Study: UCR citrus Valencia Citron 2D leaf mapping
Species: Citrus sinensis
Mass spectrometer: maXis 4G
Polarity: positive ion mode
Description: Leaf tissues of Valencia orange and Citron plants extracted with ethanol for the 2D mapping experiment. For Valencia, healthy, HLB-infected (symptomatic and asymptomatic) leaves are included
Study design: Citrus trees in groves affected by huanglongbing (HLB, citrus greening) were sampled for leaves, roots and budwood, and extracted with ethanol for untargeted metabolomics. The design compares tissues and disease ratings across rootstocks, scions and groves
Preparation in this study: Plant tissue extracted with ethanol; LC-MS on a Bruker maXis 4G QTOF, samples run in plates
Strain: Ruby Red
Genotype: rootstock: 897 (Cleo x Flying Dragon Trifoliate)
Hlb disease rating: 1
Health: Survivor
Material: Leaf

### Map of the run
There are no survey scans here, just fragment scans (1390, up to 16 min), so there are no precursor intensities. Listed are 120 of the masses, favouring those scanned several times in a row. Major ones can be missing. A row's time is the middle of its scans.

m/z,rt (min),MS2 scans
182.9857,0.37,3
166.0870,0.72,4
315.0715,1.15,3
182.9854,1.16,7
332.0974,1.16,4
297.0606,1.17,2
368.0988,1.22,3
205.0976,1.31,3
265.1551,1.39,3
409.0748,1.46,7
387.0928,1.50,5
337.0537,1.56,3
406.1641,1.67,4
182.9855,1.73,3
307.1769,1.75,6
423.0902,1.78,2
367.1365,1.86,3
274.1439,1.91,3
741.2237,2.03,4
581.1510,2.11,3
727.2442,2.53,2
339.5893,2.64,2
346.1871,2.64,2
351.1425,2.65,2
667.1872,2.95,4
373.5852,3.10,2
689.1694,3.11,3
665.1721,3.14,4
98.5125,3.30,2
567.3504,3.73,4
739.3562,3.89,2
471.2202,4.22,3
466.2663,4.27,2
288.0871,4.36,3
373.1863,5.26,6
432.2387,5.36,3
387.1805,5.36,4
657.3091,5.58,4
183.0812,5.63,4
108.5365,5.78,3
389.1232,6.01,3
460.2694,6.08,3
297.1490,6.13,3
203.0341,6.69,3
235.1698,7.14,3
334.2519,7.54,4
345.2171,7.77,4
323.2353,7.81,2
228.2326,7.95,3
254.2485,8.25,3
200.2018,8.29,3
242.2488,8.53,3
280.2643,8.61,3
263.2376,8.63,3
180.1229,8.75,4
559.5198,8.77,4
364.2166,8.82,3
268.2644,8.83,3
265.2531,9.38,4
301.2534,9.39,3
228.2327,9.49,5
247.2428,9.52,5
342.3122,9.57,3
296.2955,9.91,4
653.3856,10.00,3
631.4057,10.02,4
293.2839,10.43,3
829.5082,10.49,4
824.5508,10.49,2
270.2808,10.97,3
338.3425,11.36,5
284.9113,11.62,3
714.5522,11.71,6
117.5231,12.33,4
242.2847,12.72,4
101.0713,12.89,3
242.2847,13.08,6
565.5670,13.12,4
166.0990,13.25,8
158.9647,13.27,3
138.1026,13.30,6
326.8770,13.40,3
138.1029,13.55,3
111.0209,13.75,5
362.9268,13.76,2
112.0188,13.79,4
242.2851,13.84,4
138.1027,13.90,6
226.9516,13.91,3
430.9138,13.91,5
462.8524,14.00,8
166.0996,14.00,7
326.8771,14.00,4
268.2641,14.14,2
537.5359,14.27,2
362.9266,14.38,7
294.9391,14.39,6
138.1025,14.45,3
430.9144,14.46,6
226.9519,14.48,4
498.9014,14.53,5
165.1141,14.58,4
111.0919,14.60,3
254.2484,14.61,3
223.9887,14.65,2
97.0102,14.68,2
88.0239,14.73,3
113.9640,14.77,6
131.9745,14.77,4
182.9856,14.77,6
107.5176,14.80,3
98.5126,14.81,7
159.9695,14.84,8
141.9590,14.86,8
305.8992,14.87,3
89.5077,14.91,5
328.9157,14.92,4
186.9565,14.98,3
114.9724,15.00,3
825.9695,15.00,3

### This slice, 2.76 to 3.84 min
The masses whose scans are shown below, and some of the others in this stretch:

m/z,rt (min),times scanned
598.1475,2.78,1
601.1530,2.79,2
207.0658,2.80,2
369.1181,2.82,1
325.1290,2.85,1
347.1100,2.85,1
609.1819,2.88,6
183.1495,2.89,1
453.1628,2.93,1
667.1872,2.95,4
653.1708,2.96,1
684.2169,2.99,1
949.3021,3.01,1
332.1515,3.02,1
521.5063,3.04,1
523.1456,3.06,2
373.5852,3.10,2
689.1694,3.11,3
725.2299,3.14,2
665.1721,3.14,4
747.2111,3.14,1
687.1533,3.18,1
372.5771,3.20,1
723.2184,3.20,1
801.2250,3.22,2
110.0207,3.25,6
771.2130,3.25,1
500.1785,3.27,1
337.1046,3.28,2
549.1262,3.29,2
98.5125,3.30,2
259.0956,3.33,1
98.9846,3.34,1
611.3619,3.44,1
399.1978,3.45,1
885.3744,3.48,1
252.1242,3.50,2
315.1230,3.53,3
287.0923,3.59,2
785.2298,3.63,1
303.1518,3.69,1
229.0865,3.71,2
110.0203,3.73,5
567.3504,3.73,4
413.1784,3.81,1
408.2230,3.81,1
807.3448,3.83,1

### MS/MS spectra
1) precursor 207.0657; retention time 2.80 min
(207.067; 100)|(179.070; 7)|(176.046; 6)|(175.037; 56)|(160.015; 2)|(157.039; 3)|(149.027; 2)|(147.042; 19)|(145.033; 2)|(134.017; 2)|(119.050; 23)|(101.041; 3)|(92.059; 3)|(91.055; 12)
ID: The ion is C11H11O4+. Estimated probability 1.00. Likely class: Cinnamic acids and derivatives.

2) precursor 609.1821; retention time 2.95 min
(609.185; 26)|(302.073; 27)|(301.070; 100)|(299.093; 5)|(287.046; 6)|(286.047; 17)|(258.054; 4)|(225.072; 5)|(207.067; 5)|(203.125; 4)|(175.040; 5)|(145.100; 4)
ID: The ion is C28H33O15+. Estimated probability 1.00.
Chance of each structure:
  Diosmin, COc1ccc(-c2cc(=O)c3c(O)cc(OC4OC(COC5OC(C)C(O)C(O)C5O)C(O)C(O)C4O)cc3o2)cc1O as [M+H]+, p=17%
  Diosmetin-7-O-neohesperidoside, COc1ccc(-c2cc(=O)c3c(O)cc(OC4OC(CO)C(O)C(O)C4OC4OC(C)C(O)C(O)C4O)cc3o2)cc1O as [M+H]+, p=7%
  COc1cc(-c2[o+]c3cc(O)cc(O)c3cc2OC2OC(COC3OC(C)C(O)C(O)C3O)C(O)C(O)C2O)ccc1O as [M]+, p=6%
  COc1cc(-c2[o+]c3cc(O)cc(O)c3cc2OC2OC(CO)C(O)C(O)C2OC2OC(C)C(O)C(O)C2O)ccc1O as [M]+, p=5%
  7-O-[alpha-rhamnosyl-(1->2)-glucosyl]chrysoeriol, COc1cc(-c2cc(=O)c3c(O)cc(OC4OC(CO)C(O)C(O)C4OC4OC(C)C(O)C(O)C4O)cc3o2)ccc1O as [M+H]+, p=5%
  something else, p=60%

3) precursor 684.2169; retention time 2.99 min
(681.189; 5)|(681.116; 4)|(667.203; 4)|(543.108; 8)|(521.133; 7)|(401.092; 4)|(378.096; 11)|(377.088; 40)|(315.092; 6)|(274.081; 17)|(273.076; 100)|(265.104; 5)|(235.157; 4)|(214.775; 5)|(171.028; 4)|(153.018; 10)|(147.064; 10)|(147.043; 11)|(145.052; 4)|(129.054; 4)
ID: Ion formula probably C30H38NO17+. Estimated probability 0.54.
Chance of each structure for C30H34O17 [M+NH4]+:
  6''-O-Malonylnaringin, CC1OC(OC2C(Oc3cc(O)c4c(c3)OC(c3ccc(O)cc3)CC4=O)OC(COC(=O)CC(=O)O)C(O)C2O)C(O)C(O)C1O, p=20%
  something else, p=80%

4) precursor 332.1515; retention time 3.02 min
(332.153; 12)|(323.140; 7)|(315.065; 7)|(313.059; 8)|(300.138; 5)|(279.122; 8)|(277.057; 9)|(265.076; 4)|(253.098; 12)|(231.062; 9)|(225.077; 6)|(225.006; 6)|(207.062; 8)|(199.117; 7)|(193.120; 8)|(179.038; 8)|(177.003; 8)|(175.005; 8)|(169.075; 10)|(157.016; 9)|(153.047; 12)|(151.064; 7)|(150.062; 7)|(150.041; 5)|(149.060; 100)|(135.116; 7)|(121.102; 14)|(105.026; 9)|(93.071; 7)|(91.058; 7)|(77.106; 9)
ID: The ion is C18H22NO5+. A better scan would help confirm this. Estimated probability 0.96.

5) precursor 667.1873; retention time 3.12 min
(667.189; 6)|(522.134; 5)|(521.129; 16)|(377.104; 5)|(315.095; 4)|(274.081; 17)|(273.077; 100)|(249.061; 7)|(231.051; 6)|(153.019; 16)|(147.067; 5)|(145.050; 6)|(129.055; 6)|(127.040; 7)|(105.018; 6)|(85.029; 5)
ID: [M+H]+ of C30H34O17; a weak lead is 6''-O-Malonylnaringin, CC1OC(OC2C(Oc3cc(O)c4c(c3)OC(c3ccc(O)cc3)CC4=O)OC(COC(=O)CC(=O)O)C(O)C2O)C(O)C(O)C1O or something close to it. Estimated probability 0.58. Likely class: Flavonoids.

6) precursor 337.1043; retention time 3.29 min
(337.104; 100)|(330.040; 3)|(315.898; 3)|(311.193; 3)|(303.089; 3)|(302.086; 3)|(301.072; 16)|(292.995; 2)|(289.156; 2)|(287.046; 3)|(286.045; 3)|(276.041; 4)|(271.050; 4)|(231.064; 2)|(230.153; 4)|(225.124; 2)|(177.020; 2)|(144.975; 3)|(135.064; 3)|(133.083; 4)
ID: Ion formula probably C20H17O5+. A better scan would help confirm this.

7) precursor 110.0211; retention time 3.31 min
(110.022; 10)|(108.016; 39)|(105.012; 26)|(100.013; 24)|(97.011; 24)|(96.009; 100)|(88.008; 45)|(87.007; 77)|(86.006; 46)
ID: Unknown.

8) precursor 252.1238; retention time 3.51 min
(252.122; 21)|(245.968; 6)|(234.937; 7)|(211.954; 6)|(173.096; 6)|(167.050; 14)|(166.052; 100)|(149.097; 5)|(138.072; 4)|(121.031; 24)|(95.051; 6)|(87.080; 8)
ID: No annotation.

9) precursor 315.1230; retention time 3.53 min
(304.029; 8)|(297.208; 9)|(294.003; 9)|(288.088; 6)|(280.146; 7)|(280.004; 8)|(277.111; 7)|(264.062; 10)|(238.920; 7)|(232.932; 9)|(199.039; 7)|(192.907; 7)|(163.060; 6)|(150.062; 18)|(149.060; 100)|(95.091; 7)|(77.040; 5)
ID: Ion C18H19O5+, likely [M+H]+ of C18H18O5; structure open. A better scan would help confirm this. Estimated probability 0.76.
Chance of each structure for C18H18O5 [M+H]+:
  Diethylene glycol dibenzoate, O=C(OCCOCCOC(=O)c1ccccc1)c1ccccc1, p=26%
  something else, p=74%

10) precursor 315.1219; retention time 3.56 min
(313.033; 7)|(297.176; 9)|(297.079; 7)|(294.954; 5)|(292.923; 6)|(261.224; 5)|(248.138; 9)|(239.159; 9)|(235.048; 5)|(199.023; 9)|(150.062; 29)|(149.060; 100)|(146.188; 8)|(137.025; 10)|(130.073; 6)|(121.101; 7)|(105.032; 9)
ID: Ion C18H19O5+, likely [M+H]+ of C18H18O5; structure open. A better scan would help confirm this. Estimated probability 0.75.
Chance of each structure for C18H18O5 [M+H]+:
  Diethylene glycol dibenzoate, O=C(OCCOCCOC(=O)c1ccccc1)c1ccccc1, p=15%
  COc1ccc(C=CC(=O)c2ccc(OC)c(OC)c2)cc1O, p=3%
  1-(3,4-dimethoxyphenyl)-2-(2-methoxyphenoxy)prop-2-en-1-one, C=C(Oc1ccccc1OC)C(=O)c1ccc(OC)c(OC)c1, p=3%
  something else, p=79%

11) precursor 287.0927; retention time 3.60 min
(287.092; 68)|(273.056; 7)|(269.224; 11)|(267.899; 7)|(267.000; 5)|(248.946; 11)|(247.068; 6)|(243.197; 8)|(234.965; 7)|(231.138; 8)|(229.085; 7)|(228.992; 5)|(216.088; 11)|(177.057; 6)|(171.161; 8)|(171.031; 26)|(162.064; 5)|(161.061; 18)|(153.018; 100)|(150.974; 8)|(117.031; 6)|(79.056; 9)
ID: Ion C16H15O5+, likely [M+H]+ of C16H14O5; structure open. Estimated probability 0.89.
Chance of each structure for C16H14O5 [M+H]+:
  isosakuranetin, COc1ccc(C2CC(=O)c3c(O)cc(O)cc3O2)cc1, p=29%
  COc1cccc(C=CC(=O)c2c(O)cc(C)oc2=O)c1, p=10%
  Cc1cc(O)c(C(=O)C=Cc2ccc(O)c(C)c2)c(=O)o1, p=5%
  COc1ccc(C=CC(=O)c2c(O)cc(C)oc2=O)cc1, p=5%
  COc1ccccc1C=CC(=O)c1c(O)cc(C)oc1=O, p=4%
  something else, p=47%

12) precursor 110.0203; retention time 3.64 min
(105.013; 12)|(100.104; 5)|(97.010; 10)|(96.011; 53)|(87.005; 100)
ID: Likely inorganic or metal-containing ion. A better scan would help confirm this. Estimated probability 0.87.

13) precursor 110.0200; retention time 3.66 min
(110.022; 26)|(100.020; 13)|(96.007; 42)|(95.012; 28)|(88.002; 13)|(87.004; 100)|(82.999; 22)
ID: Likely inorganic or metal-containing ion. A better scan would help confirm this. Estimated probability 0.80.

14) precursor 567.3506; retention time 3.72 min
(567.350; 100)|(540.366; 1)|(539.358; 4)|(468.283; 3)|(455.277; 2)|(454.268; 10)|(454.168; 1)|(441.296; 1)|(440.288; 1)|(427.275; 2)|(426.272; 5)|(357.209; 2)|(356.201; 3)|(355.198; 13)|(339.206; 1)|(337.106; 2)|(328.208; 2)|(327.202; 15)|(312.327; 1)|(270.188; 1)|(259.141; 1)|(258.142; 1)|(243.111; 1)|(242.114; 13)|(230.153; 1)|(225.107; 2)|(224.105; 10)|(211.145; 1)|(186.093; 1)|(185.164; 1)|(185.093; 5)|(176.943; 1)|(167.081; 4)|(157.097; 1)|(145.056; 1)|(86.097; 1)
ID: Ion C27H47N6O7+, likely [M+H]+ of C27H46N6O7; structure open. Estimated probability 0.98. Likely class: Carboxylic acids and derivatives.
Chance of each structure for C27H46N6O7 [M+H]+:
  Cyclo(glycylleucylvalylleucylprolylseryl), CC(C)CC1N=C(O)C(C(C)C)N=C(O)C(CC(C)C)N=C(O)CN=C(O)C(CO)N=C(O)C2CCCN2C1=O, p=9%
  CCC(C)C1NC(=O)CNC(=O)C(CO)NC(=O)C2CCCN2C(=O)C(C(C)CC)NC(=O)C(C(C)C)NC1=O (in silico), p=6%
  something else, p=85%

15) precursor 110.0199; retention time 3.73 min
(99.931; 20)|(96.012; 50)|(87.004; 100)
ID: Likely inorganic or metal-containing ion. A better scan would help confirm this. Estimated probability 0.90.

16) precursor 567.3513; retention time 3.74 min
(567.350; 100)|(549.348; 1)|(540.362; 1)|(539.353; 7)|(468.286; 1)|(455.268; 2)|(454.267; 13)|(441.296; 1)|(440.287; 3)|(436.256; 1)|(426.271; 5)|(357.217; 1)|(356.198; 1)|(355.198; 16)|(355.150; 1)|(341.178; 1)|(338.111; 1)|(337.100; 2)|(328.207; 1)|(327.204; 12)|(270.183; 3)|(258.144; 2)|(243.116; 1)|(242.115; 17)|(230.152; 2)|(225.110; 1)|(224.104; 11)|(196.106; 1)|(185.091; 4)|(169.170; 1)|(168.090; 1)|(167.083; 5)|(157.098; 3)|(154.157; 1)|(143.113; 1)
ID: Ion C27H47N6O7+, likely [M+H]+ of C27H46N6O7; structure open. Estimated probability 0.98. Likely class: Carboxylic acids and derivatives.
Chance of each structure for C27H46N6O7 [M+H]+:
  Cyclo(glycylleucylvalylleucylprolylseryl), CC(C)CC1N=C(O)C(C(C)C)N=C(O)C(CC(C)C)N=C(O)CN=C(O)C(CO)N=C(O)C2CCCN2C1=O, p=9%
  CCC(C)C1NC(=O)CNC(=O)C(CO)NC(=O)C2CCCN2C(=O)C(C(C)CC)NC(=O)C(C(C)C)NC1=O (in silico), p=6%
  something else, p=85%

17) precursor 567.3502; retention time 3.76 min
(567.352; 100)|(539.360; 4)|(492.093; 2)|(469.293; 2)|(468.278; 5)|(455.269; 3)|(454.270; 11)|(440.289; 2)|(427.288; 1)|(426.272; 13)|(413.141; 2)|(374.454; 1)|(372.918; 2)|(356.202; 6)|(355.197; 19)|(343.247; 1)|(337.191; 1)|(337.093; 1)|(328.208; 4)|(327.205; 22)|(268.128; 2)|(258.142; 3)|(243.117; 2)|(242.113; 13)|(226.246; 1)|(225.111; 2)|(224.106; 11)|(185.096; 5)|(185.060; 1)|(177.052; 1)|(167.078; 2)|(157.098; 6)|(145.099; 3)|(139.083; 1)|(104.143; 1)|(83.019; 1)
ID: Ion C27H47N6O7+, likely [M+H]+ of C27H46N6O7; structure open. Estimated probability 0.96. Likely class: Carboxylic acids and derivatives.
Chance of each structure for C27H46N6O7 [M+H]+:
  Cyclo(glycylleucylvalylleucylprolylseryl), CC(C)CC1N=C(O)C(C(C)C)N=C(O)C(CC(C)C)N=C(O)CN=C(O)C(CO)N=C(O)C2CCCN2C1=O, p=9%
  CCC(C)C1NC(=O)CNC(=O)C(CO)NC(=O)C2CCCN2C(=O)C(C(C)CC)NC(=O)C(C(C)C)NC1=O (in silico), p=6%
  something else, p=85%

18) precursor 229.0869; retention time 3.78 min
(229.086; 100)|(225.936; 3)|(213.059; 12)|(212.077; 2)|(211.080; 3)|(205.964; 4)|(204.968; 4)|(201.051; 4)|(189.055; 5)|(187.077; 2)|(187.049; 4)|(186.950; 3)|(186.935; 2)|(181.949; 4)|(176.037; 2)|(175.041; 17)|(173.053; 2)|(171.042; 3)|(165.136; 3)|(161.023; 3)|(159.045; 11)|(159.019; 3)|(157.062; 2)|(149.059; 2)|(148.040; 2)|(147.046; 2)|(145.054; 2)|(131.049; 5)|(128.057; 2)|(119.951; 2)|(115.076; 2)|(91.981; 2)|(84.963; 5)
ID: Ion formula probably C14H13O3+.

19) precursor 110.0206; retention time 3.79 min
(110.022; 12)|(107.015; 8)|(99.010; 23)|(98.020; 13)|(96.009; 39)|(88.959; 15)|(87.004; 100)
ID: Likely inorganic or metal-containing ion. A better scan would help confirm this. Estimated probability 0.90.

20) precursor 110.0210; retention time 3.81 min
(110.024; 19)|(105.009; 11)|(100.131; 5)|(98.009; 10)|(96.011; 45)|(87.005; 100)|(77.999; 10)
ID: Likely inorganic or metal-containing ion. A better scan would help confirm this. Estimated probability 0.90.

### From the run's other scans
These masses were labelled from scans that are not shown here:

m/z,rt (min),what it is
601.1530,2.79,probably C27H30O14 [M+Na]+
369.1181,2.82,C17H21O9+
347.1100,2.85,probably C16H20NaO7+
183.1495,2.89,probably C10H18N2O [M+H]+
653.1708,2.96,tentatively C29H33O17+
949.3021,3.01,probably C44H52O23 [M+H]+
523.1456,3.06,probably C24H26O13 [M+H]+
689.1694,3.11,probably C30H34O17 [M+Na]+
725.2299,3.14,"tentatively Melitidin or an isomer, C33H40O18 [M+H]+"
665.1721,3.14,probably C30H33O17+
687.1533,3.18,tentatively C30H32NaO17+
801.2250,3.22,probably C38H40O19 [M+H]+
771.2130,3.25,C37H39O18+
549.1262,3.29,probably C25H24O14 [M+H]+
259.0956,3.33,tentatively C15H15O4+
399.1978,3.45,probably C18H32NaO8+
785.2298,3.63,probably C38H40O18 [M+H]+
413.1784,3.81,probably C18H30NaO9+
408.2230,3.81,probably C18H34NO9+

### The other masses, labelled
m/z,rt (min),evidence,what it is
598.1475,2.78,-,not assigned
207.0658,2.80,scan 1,C11H11O4+
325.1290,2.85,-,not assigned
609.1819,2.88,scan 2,C28H33O15+
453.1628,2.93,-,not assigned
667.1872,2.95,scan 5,"tentatively 6''-O-Malonylnaringin or an isomer, C30H34O17 [M+H]+"
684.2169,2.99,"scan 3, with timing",probably [M+NH4]+ of the molecule that gives 667.1872 (tentatively 6''-O-Malonylnaringin or an isomer)
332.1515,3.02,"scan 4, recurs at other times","probably C18H22NO5+ (perhaps background, or a peak's tail)"
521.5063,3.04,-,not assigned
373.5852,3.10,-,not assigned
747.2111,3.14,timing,probably [M+Na]+ of the molecule that gives 725.2299 (tentatively Melitidin or an isomer)
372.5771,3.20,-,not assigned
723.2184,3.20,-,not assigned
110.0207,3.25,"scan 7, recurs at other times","not assigned (perhaps background, or a peak's tail)"
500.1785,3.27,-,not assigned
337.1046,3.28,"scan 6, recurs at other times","tentatively C20H17O5+ (perhaps background, or a peak's tail)"
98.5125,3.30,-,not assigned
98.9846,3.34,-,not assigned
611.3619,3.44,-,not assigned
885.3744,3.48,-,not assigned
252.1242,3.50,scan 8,not assigned
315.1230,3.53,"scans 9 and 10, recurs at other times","probably C18H18O5 [M+H]+ (perhaps background, or a peak's tail)"
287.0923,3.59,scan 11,probably C16H14O5 [M+H]+
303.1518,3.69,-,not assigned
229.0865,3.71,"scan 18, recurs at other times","tentatively C14H13O3+ (perhaps background, or a peak's tail)"
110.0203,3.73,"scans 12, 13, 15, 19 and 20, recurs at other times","probably an inorganic or metal-containing ion (perhaps background, or a peak's tail)"
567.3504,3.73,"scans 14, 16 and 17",probably C27H46N6O7 [M+H]+
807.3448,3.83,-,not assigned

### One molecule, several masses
- At 2.95 min, 2 masses probably come from one molecule, tentatively 6''-O-Malonylnaringin or an isomer (C30H34O17): 667.1872 [M+H]+ and 684.2169 [M+NH4]+.
- At 3.14 min, 2 masses probably come from one molecule, tentatively Melitidin or an isomer (C33H40O18): 725.2299 [M+H]+ and 747.2111 [M+Na]+.